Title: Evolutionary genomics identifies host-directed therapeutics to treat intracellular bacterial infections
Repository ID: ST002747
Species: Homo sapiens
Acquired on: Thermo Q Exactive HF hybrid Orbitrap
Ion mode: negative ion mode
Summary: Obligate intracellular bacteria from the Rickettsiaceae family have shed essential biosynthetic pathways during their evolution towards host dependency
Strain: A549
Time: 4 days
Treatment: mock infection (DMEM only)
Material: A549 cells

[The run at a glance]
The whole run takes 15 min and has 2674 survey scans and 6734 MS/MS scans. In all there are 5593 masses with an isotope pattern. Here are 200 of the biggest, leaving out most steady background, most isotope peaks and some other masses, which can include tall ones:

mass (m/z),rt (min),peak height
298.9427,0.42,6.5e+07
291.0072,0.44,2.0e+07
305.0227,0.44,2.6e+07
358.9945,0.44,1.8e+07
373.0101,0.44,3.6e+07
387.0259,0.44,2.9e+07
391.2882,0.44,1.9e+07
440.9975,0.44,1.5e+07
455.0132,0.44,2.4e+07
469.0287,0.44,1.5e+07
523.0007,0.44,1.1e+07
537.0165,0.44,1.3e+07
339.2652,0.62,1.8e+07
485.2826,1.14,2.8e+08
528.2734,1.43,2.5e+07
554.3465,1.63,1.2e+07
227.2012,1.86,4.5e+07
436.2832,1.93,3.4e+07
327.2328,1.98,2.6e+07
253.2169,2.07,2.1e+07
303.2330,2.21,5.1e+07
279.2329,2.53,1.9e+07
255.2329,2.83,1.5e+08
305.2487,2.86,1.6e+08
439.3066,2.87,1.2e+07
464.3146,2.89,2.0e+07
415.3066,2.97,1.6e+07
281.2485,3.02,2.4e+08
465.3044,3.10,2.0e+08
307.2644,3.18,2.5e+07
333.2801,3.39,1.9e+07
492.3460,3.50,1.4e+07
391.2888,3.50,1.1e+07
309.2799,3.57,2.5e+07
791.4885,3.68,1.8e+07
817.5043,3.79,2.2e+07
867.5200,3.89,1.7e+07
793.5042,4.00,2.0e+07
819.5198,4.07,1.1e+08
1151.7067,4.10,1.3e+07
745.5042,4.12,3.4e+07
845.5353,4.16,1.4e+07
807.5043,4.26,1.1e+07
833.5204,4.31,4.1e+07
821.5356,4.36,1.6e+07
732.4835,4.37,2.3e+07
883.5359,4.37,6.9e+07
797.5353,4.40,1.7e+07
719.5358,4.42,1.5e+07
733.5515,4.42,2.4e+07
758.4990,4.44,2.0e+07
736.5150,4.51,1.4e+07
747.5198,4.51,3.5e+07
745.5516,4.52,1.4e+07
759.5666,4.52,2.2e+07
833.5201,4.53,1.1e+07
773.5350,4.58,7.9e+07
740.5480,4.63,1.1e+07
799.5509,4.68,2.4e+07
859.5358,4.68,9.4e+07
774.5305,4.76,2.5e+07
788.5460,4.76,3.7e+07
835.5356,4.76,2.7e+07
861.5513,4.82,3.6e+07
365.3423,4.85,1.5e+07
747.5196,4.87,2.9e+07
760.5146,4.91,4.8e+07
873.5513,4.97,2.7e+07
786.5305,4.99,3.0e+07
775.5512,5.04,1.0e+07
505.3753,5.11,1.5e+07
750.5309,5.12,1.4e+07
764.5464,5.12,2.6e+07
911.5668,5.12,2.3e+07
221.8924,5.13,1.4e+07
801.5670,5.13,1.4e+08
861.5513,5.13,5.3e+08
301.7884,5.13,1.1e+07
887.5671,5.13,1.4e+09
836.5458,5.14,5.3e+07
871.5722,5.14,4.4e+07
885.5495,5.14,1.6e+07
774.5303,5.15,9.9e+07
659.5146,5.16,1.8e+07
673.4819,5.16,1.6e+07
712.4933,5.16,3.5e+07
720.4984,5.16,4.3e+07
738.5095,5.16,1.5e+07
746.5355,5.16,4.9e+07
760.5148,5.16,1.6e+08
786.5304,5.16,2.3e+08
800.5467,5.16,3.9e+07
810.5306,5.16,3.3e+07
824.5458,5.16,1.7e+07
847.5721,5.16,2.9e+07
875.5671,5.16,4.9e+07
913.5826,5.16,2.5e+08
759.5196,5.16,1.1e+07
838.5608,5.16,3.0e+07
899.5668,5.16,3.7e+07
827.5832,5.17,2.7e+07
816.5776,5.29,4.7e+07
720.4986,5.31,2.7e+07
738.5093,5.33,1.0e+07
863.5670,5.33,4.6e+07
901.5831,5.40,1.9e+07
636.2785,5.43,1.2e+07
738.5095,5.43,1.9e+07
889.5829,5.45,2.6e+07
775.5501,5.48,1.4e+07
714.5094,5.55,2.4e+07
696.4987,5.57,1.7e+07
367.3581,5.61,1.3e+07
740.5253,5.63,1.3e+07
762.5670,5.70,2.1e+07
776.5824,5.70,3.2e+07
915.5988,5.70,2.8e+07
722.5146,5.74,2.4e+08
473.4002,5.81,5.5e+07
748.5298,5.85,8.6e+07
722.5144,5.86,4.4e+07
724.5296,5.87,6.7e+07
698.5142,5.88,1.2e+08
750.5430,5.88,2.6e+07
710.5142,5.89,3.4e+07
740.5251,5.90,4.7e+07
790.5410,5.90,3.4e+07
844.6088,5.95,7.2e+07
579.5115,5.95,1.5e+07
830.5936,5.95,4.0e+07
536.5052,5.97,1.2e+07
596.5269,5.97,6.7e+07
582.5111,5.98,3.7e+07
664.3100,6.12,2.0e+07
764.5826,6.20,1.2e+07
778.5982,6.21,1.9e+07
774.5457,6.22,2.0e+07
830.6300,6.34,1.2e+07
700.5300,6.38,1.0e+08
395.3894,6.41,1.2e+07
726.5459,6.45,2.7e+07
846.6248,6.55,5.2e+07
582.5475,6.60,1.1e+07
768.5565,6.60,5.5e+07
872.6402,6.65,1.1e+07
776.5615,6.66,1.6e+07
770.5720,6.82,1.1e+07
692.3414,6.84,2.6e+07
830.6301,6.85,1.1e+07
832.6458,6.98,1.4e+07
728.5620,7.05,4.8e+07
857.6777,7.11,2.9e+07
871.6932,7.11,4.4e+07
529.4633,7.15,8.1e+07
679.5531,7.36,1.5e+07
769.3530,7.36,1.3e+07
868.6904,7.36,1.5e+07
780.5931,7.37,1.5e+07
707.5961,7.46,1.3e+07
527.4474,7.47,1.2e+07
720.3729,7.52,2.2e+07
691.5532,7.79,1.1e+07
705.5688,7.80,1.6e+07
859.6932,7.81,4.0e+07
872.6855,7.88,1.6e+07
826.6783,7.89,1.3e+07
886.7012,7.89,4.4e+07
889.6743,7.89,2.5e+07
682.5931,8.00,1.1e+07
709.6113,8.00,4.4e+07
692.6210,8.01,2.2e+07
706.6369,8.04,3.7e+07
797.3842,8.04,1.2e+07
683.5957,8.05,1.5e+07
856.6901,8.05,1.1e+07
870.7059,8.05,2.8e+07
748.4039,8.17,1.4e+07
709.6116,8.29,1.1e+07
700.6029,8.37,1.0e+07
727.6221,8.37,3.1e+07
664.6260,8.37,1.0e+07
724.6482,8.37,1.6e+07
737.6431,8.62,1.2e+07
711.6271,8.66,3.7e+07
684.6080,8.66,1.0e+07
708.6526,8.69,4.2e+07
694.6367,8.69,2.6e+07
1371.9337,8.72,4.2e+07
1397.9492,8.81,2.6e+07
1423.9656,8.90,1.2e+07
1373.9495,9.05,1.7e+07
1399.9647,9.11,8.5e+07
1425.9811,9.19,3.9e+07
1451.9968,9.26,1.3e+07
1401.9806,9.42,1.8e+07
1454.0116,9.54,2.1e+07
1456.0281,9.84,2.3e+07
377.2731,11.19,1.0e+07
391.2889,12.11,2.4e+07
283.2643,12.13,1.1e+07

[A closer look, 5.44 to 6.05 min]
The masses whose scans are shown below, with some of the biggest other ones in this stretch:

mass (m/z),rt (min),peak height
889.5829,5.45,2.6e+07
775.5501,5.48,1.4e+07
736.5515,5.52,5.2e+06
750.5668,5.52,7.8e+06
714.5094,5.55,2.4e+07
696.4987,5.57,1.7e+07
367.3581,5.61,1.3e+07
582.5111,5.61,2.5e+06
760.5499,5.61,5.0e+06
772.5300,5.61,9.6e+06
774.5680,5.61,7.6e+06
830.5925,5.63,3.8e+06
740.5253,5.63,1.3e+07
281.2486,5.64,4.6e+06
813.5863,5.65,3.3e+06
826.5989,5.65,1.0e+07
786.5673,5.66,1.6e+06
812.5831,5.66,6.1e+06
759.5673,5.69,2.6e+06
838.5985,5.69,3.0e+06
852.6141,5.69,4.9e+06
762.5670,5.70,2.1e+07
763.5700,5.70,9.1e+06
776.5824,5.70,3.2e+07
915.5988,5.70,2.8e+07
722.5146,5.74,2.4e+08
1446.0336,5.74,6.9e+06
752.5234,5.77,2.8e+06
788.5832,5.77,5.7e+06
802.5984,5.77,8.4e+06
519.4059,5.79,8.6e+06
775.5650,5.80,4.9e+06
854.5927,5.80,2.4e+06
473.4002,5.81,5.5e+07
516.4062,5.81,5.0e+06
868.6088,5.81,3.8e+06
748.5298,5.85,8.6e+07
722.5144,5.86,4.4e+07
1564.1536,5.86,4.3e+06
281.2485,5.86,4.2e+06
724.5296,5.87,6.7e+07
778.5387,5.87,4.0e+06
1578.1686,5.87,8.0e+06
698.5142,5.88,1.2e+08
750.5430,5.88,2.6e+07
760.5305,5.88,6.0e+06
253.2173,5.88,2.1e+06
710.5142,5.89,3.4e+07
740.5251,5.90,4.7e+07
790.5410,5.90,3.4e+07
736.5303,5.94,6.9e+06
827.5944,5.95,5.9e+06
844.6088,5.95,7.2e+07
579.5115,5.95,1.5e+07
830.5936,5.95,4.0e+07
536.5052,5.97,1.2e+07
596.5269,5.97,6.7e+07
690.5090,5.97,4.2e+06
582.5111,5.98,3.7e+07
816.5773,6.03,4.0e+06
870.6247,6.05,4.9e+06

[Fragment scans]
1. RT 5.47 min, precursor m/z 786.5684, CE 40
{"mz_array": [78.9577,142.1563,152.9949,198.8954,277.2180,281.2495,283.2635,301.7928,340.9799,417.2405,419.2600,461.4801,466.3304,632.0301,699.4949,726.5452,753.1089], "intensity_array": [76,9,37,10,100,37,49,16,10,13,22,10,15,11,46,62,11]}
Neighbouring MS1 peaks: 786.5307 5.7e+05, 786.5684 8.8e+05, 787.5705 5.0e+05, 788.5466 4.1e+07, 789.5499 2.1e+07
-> Tentative composition C43H81NO9P-. Likely class: Glycerophospholipids.
Peak formulas, by exact mass:
m/z 152.9949 C3H6O5P-
m/z 283.2635 C18H35O2-
m/z 417.2405 C21H38O6P-
m/z 419.2600 C24H38NO3P-•
m/z 466.3304 C23H49NO6P-
m/z 699.4949 C39H72O8P- (C4H9NO lost)
m/z 726.5452 C41H77NO7P- (C2H4O2 lost)

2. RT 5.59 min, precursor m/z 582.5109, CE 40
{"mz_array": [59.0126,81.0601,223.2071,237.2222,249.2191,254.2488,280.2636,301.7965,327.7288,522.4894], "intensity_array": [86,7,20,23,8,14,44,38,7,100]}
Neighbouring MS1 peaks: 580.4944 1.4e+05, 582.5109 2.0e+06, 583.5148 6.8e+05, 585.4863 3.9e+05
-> Ion formula C35H68NO5-; adduct and structure open. Likely class: Sphingolipids.
Peak formulas, by exact mass:
m/z 223.2071 C15H27O-
m/z 237.2222 C16H29O-
m/z 254.2488 C16H32NO-
m/z 280.2636 C18H34NO-
m/z 522.4894 C33H64NO3- (C2H4O2 lost)

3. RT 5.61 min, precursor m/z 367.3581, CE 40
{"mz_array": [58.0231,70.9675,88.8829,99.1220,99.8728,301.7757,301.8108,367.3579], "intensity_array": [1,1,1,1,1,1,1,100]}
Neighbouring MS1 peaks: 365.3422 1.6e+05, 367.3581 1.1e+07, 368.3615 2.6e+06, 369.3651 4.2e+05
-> Tentative composition C24H47O2-. This scan alone may not settle the call.

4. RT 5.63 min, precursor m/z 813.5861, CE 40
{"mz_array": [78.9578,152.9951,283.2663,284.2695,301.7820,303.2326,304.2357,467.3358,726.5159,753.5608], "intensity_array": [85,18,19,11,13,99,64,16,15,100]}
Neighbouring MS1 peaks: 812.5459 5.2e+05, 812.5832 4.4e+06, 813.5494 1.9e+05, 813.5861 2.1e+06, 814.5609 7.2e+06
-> Ion formula C45H83NO9P-; adduct and structure open. What was isolated is the M+1 isotope of that ion.

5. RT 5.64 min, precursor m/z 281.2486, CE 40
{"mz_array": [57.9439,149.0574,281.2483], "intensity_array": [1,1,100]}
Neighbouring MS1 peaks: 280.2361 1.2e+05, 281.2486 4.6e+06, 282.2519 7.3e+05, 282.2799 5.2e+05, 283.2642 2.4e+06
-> Tentative composition C18H33O2-. This scan alone may not settle the call.

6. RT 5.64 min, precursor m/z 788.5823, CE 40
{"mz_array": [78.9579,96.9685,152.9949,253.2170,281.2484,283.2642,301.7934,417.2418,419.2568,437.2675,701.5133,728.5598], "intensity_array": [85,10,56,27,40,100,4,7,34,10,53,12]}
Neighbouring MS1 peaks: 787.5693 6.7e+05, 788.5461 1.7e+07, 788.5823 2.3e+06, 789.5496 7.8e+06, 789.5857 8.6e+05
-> Tentative composition C43H83NO9P-. Likely class: Glycerophospholipids. The spectrum may be mixed.
Peak formulas, by exact mass:
m/z 152.9949 C3H6O5P-
m/z 253.2170 C16H29O2-
m/z 281.2484 C18H33O2-
m/z 283.2642 C18H35O2-
m/z 417.2418 C21H38O6P-
m/z 419.2568 C21H40O6P-
m/z 437.2675 C21H42O7P-
m/z 701.5133 C39H74O8P- (C4H9NO lost)
m/z 728.5598 C41H79NO7P- (C2H4O2 lost)

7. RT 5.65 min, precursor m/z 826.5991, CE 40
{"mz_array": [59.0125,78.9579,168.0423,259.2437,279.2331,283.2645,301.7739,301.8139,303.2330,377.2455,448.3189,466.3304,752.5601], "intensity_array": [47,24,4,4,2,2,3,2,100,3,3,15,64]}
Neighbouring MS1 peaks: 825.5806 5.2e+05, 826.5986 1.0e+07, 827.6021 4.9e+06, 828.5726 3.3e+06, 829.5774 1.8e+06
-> C46H85NO9P-; most likely C44H82NO7P as [M+CH3COO]-. No structure assigned. Likely class: Glycerophospholipids.
Peak formulas, by exact mass:
m/z 259.2437 C19H31-
m/z 303.2330 C20H31O2-
m/z 466.3304 C23H49NO6P-
m/z 752.5601 C43H79NO7P- (C3H6O2 lost)

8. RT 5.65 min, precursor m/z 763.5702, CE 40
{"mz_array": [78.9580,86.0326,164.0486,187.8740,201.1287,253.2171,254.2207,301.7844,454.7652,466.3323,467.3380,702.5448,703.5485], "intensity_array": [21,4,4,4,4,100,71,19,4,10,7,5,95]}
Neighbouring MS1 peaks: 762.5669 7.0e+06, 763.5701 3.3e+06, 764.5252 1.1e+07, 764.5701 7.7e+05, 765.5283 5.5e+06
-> Ion formula C41H81NO9P-; adduct and structure open. What was isolated is the M+1 isotope of that ion.

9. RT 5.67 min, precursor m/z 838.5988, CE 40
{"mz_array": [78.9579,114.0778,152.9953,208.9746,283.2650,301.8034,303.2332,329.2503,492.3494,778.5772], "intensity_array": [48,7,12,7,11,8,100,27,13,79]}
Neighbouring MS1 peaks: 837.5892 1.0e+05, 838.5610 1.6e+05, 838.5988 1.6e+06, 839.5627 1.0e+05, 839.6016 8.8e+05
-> Likely the lipid PC O-38:5 (C46H84NO7P, [M+HCOO]-).

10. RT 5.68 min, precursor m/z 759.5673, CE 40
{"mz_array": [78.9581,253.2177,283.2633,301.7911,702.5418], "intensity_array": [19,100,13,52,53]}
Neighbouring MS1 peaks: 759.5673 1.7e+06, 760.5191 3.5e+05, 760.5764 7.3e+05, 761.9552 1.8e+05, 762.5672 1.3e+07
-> A weak lead: SM 34:2;O2, C39H77N2O6P, [M+CH3COO]-.
Peak formulas, by exact mass:
m/z 78.9581 O3P-
m/z 253.2177 C16H29O2-
m/z 283.2633 C18H35O2-
m/z 702.5418 C39H77NO7P- (C2H3NO lost)

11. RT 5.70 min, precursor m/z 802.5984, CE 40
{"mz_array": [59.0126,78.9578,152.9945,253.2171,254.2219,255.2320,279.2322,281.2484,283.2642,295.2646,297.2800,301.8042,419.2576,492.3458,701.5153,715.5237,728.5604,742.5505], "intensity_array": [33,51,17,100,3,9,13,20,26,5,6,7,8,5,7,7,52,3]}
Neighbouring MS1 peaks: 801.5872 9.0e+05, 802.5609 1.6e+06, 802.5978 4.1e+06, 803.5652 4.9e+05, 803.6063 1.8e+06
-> Likely the lipid PC O-34:2 (C42H82NO7P, [M+CH3COO]-).
Peak formulas, by exact mass:
m/z 253.2171 C16H29O2-
m/z 255.2320 C16H31O2-
m/z 279.2322 C18H31O2-
m/z 281.2484 C18H33O2-
m/z 283.2642 C18H35O2-
m/z 295.2646 C19H35O2-
m/z 297.2800 C19H37O2-
m/z 492.3458 C25H51NO6P-
m/z 728.5604 C41H79NO7P- (C3H6O2 lost)

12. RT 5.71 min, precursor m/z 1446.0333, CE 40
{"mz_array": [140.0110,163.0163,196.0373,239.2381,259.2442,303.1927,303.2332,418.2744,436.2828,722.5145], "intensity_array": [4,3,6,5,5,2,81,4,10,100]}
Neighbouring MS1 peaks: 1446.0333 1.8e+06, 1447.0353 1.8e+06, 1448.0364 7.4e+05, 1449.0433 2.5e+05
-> Ion formula C82H147N2O14P2-; adduct and structure open. Another ion of the same compound would help confirm this. Some main peaks are unassigned, so the spectrum may be mixed.

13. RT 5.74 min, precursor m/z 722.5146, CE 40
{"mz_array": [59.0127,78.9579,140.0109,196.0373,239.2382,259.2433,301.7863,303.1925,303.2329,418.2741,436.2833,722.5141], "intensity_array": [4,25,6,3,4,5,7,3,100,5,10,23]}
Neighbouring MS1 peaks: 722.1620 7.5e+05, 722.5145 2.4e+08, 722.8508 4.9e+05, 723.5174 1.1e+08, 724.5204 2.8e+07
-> Ion formula C41H73NO7P-; adduct and structure open. Likely class: Glycerophospholipids.
Peak formulas, by exact mass:
m/z 140.0109 C2H7NO4P-
m/z 259.2433 C19H31-
m/z 303.2329 C20H31O2-
m/z 436.2833 C21H43NO6P-
m/z 722.5141 C41H73NO7P- precursor

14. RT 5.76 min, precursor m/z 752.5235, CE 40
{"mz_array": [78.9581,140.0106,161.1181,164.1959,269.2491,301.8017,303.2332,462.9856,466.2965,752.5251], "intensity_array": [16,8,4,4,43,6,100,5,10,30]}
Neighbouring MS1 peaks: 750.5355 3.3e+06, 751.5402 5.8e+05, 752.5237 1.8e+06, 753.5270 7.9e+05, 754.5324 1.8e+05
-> The fragments point to phosphatidylethanolamine: PE 17:0_20:4, C42H76NO8P, [M-H]-.
Peak formulas, by exact mass:
m/z 78.9581 O3P-
m/z 161.1181 C8H17O3-
m/z 269.2491 C17H33O2-
m/z 303.2332 C20H31O2-
m/z 752.5251 C42H75NO8P- precursor

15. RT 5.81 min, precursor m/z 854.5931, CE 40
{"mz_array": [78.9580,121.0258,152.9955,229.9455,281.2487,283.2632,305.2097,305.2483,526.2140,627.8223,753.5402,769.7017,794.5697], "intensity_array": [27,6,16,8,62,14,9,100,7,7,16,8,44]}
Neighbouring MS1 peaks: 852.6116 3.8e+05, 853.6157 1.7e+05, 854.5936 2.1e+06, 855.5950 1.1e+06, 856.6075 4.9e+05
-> The fragments point to phosphatidylcholine: PC 18:1_20:3, C46H84NO8P, [M+HCOO]-. Double-bond positions are not determined.
Peak formulas, by exact mass:
m/z 78.9580 O3P-
m/z 152.9955 C3H6O5P-
m/z 281.2487 C18H33O2-
m/z 283.2632 C18H35O2-
m/z 305.2483 C20H33O2-
m/z 794.5697 C45H81NO8P- (C2H4O2 lost)

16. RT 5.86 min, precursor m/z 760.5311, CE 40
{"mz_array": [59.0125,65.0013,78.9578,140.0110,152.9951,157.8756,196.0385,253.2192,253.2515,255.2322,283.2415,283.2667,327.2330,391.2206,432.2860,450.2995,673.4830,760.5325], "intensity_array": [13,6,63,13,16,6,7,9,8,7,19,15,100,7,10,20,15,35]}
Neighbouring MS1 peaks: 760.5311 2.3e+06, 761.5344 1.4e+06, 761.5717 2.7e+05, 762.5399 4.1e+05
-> Tentative composition C44H75NO7P-.
Peak formulas, by exact mass:
m/z 140.0110 C2H7NO4P-
m/z 152.9951 C3H6O5P-
m/z 196.0385 C5H11NO5P-
m/z 255.2322 C16H31O2-
m/z 327.2330 C22H31O2-
m/z 450.2995 C22H45NO6P-
m/z 760.5325 C44H75NO7P- precursor

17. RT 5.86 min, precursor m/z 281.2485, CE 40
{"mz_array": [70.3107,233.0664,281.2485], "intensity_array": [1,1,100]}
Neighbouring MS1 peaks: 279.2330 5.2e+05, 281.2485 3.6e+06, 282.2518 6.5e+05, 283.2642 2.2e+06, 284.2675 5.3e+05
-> Tentative composition C18H33O2-. This scan alone may not settle the call.

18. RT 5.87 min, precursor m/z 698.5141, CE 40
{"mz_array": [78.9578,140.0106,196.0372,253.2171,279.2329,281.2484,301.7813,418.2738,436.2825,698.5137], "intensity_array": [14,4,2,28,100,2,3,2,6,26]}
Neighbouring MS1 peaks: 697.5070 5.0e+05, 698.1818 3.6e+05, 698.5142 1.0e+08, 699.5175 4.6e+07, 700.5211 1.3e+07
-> C39H73NO7P-; most likely C39H74NO7P as [M-H]-. No structure assigned. Likely class: Glycerophospholipids.
Peak formulas, by exact mass:
m/z 253.2171 C16H29O2-
m/z 279.2329 C18H31O2-
m/z 436.2825 C21H43NO6P-
m/z 698.5137 C39H73NO7P- precursor

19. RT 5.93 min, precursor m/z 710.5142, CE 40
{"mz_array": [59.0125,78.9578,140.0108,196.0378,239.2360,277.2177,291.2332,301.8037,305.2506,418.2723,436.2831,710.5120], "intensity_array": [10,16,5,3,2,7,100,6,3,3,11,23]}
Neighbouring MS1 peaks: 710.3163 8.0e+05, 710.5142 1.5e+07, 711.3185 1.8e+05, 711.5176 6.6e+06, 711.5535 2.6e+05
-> Tentative composition C40H73NO7P-.
Peak formulas, by exact mass:
m/z 140.0108 C2H7NO4P-
m/z 277.2177 C18H29O2-
m/z 291.2332 C19H31O2-
m/z 436.2831 C21H43NO6P-
m/z 710.5120 C40H73NO7P- precursor

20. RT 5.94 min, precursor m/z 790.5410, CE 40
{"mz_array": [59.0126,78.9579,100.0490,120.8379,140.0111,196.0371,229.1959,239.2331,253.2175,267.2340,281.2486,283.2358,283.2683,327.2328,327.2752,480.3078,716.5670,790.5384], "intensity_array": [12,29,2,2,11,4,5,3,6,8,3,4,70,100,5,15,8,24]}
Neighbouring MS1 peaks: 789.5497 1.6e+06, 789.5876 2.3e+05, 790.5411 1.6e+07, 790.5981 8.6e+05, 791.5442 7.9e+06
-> C45H77NO8P-; most likely C45H78NO8P as [M-H]-. No structure assigned. Likely class: Glycerophospholipids.
Peak formulas, by exact mass:
m/z 140.0111 C2H7NO4P-
m/z 196.0371 C5H11NO5P-
m/z 229.1959 C17H25-
m/z 253.2175 C16H29O2-
m/z 327.2328 C22H31O2-
m/z 480.3078 C23H47NO7P-
m/z 790.5384 C45H77NO8P- precursor

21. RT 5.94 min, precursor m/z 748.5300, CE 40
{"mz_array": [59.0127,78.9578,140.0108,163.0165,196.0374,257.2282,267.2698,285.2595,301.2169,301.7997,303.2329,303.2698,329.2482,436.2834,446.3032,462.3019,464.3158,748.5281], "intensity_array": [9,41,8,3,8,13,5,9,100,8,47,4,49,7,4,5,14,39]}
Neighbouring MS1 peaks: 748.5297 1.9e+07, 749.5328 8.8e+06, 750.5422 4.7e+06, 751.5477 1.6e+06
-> Ion formula C43H75NO7P-; adduct and structure open. Likely class: Glycerophospholipids.
Peak formulas, by exact mass:
m/z 140.0108 C2H7NO4P-
m/z 196.0374 C5H11NO5P-
m/z 257.2282 C19H29-
m/z 267.2698 C18H35O-
m/z 285.2595 C21H33-
m/z 301.2169 C20H29O2-
m/z 303.2329 C20H31O2-
m/z 329.2482 C22H33O2-
m/z 436.2834 C21H43NO6P-
m/z 446.3032 C23H45NO5P-
m/z 748.5281 C43H75NO7P- precursor

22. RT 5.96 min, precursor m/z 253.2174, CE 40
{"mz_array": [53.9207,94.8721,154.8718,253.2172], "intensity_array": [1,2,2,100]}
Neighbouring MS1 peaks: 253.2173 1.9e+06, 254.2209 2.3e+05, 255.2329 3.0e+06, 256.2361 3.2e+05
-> Tentative composition C16H29O2-. This scan alone may not settle the call.

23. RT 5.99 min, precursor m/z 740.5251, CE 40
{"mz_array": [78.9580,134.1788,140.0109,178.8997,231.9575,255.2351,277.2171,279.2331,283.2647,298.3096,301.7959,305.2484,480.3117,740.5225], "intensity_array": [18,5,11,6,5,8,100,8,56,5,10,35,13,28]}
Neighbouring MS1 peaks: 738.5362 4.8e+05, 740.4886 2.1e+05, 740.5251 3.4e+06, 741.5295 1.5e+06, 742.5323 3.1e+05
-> The fragments point to phosphatidylethanolamine: PE 18:0_18:3, C41H76NO8P, [M-H]-. Double-bond positions are not determined.
Peak formulas, by exact mass:
m/z 78.9580 O3P-
m/z 140.0109 C2H7NO4P-
m/z 277.2171 C18H29O2-
m/z 279.2331 C18H31O2-
m/z 283.2647 C18H35O2-
m/z 305.2484 C20H33O2-
m/z 740.5225 C41H75NO8P- precursor

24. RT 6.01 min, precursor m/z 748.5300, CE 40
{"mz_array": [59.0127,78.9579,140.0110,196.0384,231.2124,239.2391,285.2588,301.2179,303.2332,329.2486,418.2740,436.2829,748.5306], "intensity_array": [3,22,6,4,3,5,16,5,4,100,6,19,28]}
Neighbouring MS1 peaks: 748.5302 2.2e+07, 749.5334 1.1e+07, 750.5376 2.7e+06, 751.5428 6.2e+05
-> Ion formula C43H75NO7P-; adduct and structure open. Likely class: Glycerophospholipids.
Peak formulas, by exact mass:
m/z 140.0110 C2H7NO4P-
m/z 285.2588 C21H33-
m/z 301.2179 C20H29O2-
m/z 329.2486 C22H33O2-
m/z 436.2829 C21H43NO6P-
m/z 748.5306 C43H75NO7P- precursor

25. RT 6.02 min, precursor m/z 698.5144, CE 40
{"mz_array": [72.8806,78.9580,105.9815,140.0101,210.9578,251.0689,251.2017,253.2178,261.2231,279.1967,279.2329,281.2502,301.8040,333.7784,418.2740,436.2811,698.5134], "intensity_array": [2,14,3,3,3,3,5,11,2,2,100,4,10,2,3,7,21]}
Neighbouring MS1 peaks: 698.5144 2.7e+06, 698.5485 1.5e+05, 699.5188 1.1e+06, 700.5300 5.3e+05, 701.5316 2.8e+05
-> C39H73NO7P-; most likely C39H74NO7P as [M-H]-. No structure assigned. Likely class: Glycerophospholipids.
Peak formulas, by exact mass:
m/z 251.2017 C16H27O2-
m/z 253.2178 C16H29O2-
m/z 279.2329 C18H31O2-
m/z 698.5134 C39H73NO7P- precursor

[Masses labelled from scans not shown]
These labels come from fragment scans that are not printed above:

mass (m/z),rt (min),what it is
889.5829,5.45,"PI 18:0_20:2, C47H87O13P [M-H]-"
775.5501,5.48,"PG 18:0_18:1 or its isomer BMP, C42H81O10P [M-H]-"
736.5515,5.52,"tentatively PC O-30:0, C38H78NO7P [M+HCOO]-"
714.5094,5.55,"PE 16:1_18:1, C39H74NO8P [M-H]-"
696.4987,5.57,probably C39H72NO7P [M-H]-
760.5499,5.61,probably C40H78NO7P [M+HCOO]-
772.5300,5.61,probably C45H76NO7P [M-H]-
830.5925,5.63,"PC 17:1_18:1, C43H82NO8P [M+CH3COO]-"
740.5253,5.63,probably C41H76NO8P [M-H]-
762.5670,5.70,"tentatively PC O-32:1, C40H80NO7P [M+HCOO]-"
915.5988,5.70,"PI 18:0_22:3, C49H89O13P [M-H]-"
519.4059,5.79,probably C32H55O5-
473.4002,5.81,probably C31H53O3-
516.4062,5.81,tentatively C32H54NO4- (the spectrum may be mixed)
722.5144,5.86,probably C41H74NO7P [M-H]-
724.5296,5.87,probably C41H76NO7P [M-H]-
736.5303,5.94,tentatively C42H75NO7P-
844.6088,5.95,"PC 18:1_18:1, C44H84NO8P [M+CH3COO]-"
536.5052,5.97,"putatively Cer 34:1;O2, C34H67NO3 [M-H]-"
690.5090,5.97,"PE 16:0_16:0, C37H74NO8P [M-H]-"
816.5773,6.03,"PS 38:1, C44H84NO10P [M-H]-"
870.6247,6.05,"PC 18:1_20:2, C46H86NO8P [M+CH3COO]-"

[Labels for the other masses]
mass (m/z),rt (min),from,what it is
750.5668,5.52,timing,probably [M+CH3COO]- of the molecule that gives 736.5515 (tentatively PC O-30:0)
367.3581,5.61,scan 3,tentatively C24H47O2-
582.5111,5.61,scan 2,C35H68NO5-
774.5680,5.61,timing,probably [M+CH3COO]- of the molecule that gives 760.5499 (C40H78NO7P)
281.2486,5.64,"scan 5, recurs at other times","tentatively C18H33O2- (perhaps background, or a peak's tail)"
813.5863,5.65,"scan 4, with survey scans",probably an isotope peak of 812.5831
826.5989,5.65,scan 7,probably C44H82NO7P [M+CH3COO]-
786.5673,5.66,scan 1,tentatively C43H81NO9P-
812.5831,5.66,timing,probably [M+HCOO]- of the molecule that gives 826.5989 (C44H82NO7P)
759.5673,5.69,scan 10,"tentatively SM 34:2;O2, C39H77N2O6P [M+CH3COO]-"
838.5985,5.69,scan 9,"likely PC O-38:5, C46H84NO7P [M+HCOO]-"
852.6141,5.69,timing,probably [M+CH3COO]- of the molecule that gives 838.5985 (likely PC O-38:5)
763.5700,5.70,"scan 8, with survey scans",probably an isotope peak of 762.5670
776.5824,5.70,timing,probably [M+CH3COO]- of the molecule that gives 762.5670 (tentatively PC O-32:1)
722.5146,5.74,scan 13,C41H73NO7P-
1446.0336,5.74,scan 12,probably C82H147N2O14P2- (the spectrum may be mixed)
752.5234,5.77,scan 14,"PE 17:0_20:4, C42H76NO8P [M-H]-"
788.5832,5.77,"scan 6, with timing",probably [M+HCOO]- of the molecule that gives 802.5984 (likely PC O-34:2)
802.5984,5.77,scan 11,"likely PC O-34:2, C42H82NO7P [M+CH3COO]-"
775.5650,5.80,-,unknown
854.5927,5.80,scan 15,"PC 18:1_20:3, C46H84NO8P [M+HCOO]-"
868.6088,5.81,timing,probably [M+CH3COO]- of the molecule that gives 854.5927 (PC 18:1_20:3)
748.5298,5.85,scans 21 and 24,C43H75NO7P-
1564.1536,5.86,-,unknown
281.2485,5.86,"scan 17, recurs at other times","tentatively C18H33O2- (perhaps background, or a peak's tail)"
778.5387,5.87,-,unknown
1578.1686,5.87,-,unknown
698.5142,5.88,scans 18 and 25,probably C39H74NO7P [M-H]-
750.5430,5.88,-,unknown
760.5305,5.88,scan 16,tentatively C44H75NO7P-
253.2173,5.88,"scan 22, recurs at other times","tentatively C16H29O2- (perhaps background, or a peak's tail)"
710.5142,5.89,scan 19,tentatively C40H73NO7P-
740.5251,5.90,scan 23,"PE 18:0_18:3, C41H76NO8P [M-H]-"
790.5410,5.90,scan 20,probably C45H78NO8P [M-H]-
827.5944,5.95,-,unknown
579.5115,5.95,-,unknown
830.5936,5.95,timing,probably [M+HCOO]- of the molecule that gives 844.6088 (PC 18:1_18:1)
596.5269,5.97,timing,probably [M+CH3COO]- of the molecule that gives 536.5052 (putatively Cer 34:1;O2)
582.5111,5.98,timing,probably [M+HCOO]- of the molecule that gives 536.5052 (putatively Cer 34:1;O2)

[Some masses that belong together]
- At 5.52 min, 2 masses probably come from one molecule, tentatively PC O-30:0 (C38H78NO7P): 736.5515 [M+HCOO]- and 750.5668 [M+CH3COO]-.
- At 5.61 min, 2 masses probably come from one molecule, C40H78NO7P: 760.5499 [M+HCOO]- and 774.5680 [M+CH3COO]-.
- At 5.65 min, 2 masses probably come from one molecule, C44H82NO7P: 826.5989 [M+CH3COO]- and 812.5831 [M+HCOO]-.
- At 5.69 min, 2 masses probably come from one molecule, likely PC O-38:5 (C46H84NO7P): 838.5985 [M+HCOO]- and 852.6141 [M+CH3COO]-.
- At 5.70 min, 2 masses probably come from one molecule, tentatively PC O-32:1 (C40H80NO7P): 762.5670 [M+HCOO]- and 776.5824 [M+CH3COO]-.
- At 5.77 min, 2 masses probably come from one molecule, likely PC O-34:2 (C42H82NO7P): 802.5984 [M+CH3COO]- and 788.5832 [M+HCOO]-.
- At 5.80 min, 2 masses probably come from one molecule, PC 18:1_20:3 (C46H84NO8P): 854.5927 [M+HCOO]- and 868.6088 [M+CH3COO]-.
- At 5.95 min, 2 masses probably come from one molecule, PC 18:1_18:1 (C44H84NO8P): 844.6088 [M+CH3COO]- and 830.5936 [M+HCOO]-.
- At 5.97 min, 3 masses probably come from one molecule, putatively Cer 34:1;O2 (C34H67NO3): 536.5052 [M-H]-, 582.5111 [M+HCOO]- and 596.5269 [M+CH3COO]-.